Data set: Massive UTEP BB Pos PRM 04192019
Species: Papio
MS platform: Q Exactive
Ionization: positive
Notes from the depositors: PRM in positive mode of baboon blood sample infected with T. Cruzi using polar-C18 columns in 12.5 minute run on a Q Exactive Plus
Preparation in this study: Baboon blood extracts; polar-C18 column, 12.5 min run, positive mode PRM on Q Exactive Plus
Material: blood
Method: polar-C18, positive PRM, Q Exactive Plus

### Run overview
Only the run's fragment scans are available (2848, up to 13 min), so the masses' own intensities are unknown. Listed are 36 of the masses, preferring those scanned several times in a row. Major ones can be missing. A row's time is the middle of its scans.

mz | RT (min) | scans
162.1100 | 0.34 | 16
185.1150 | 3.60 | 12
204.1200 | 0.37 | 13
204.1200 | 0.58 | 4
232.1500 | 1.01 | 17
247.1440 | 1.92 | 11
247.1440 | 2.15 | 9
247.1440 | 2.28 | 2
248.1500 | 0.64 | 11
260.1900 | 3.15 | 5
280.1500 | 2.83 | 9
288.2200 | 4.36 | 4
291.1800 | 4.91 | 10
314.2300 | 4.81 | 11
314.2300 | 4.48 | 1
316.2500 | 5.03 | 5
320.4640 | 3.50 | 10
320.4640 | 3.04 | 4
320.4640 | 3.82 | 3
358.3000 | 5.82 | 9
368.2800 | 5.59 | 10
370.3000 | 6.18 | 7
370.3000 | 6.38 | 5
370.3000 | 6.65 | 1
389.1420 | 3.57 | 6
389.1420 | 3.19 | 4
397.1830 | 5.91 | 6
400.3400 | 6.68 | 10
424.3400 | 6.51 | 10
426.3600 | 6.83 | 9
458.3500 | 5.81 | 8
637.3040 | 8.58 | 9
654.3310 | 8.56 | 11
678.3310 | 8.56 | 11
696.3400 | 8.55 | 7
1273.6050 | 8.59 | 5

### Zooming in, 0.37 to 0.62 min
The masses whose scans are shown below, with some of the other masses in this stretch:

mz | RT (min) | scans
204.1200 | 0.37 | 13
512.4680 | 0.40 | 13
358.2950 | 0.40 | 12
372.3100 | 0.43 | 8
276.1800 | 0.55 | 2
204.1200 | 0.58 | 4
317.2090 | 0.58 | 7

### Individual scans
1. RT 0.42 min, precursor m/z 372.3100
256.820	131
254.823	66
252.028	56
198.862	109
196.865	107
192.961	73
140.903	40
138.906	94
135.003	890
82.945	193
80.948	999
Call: Ion formula probably C21H42NO4+. This scan alone may not settle the call. Much of the strong signal is not assigned to this ion.

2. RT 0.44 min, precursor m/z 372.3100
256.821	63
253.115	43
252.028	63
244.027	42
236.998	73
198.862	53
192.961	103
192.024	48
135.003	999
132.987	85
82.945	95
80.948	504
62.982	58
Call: Ion formula probably C21H42NO4+. This scan alone may not settle the call. Much of the strong signal is not assigned to this ion.

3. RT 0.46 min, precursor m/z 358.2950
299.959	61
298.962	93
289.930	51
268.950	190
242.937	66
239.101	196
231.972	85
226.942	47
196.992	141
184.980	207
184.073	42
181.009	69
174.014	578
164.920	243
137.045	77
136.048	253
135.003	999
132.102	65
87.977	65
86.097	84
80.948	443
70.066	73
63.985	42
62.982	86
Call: Ion formula probably C20H40NO4+. This spectrum alone may not be enough to confirm it. Much of the strong signal is not assigned to this ion.

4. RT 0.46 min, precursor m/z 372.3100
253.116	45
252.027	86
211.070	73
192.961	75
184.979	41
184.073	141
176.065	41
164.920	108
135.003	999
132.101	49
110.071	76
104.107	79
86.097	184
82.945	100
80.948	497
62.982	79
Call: Ion formula probably C21H42NO4+. This scan alone may not settle the call. Much of the strong signal is not assigned to this ion.

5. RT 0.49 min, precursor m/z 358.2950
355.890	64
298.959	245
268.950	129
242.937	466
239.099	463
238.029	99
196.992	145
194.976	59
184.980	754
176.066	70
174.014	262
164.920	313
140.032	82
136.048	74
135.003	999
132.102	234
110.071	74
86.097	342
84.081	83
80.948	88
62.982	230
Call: Fragments with one fitting formula: 86.097 C5H12N+, 84.081 C5H10N+. Commonly read as 86.097 (leucine or isoleucine immonium), though other structures fit.

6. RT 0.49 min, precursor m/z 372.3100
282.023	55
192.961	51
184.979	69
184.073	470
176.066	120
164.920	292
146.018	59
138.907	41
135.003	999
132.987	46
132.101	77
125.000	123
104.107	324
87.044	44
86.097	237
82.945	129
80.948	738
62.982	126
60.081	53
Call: Fragments with one fitting formula: 104.107 C5H14NO+, 86.097 C5H12N+, 60.081 C3H10N+. Commonly read as 104.107 (choline), though other structures fit.

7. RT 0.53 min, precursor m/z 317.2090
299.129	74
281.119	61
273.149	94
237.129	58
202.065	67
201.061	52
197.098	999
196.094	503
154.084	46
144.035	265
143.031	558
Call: Ion formula probably C15H29N2O5+. This scan alone may not settle the call. Much of the strong signal is not assigned to this ion.

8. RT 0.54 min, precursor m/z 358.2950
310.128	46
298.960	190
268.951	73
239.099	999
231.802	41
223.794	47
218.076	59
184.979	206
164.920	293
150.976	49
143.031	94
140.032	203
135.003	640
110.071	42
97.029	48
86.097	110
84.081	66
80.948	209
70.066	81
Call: Ion formula probably C20H40NO4+. This spectrum alone may not be enough to confirm it. Much of the strong signal is not assigned to this ion.

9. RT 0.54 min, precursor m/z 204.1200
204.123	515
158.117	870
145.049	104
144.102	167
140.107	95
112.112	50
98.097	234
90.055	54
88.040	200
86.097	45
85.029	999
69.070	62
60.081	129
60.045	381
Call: Reads as inorganic or metal-containing ion. This scan alone may not settle the call. Confidence 0.78.

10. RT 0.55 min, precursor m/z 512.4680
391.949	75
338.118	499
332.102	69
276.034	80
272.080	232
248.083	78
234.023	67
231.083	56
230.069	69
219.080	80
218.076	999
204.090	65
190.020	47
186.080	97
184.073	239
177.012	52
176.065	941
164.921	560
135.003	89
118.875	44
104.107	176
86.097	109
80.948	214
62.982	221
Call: Fragments with one fitting formula: 104.107 C5H14NO+, 86.097 C5H12N+. Commonly read as 104.107 (choline), though other structures fit.

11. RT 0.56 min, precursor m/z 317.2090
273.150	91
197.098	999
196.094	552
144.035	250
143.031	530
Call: Ion formula probably C15H29N2O5+. This scan alone may not settle the call. Much of the strong signal is not assigned to this ion.

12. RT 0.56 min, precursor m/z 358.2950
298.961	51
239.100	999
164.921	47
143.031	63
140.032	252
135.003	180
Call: Ion formula probably C20H40NO4+. This spectrum alone may not be enough to confirm it. Much of the strong signal is not assigned to this ion.

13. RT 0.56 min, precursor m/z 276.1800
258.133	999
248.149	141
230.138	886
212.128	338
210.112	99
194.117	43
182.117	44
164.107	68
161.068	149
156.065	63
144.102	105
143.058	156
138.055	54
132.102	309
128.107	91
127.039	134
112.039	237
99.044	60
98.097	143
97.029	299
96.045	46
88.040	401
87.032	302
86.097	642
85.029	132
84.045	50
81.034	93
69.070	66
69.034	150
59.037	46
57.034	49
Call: Reads as inorganic or metal-containing ion. This scan alone may not settle the call. Confidence 0.78.

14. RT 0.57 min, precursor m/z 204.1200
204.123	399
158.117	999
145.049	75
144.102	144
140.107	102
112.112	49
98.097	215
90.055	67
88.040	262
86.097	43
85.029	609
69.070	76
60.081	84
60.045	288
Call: Reads as inorganic or metal-containing ion. This scan alone may not settle the call. Confidence 0.78.

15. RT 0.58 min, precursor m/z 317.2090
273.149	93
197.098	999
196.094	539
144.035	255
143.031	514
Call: Ion formula probably C15H29N2O5+. This scan alone may not settle the call. Much of the strong signal is not assigned to this ion.

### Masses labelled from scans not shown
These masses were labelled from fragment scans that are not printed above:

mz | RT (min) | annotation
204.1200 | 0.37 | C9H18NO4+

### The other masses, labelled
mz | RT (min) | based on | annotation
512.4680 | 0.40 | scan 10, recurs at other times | unassigned (perhaps background, or a peak's tail)
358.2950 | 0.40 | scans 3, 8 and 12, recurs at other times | tentatively C20H40NO4+ (the spectrum may be mixed) (perhaps background, or a peak's tail)
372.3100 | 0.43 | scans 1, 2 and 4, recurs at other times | tentatively C21H42NO4+ (the spectrum may be mixed) (perhaps background, or a peak's tail)
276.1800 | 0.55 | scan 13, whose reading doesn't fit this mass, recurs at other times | unassigned (perhaps background, or a peak's tail)
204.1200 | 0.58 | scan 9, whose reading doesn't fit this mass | unassigned
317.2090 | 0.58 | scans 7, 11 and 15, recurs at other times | tentatively C15H29N2O5+ (the spectrum may be mixed) (perhaps background, or a peak's tail)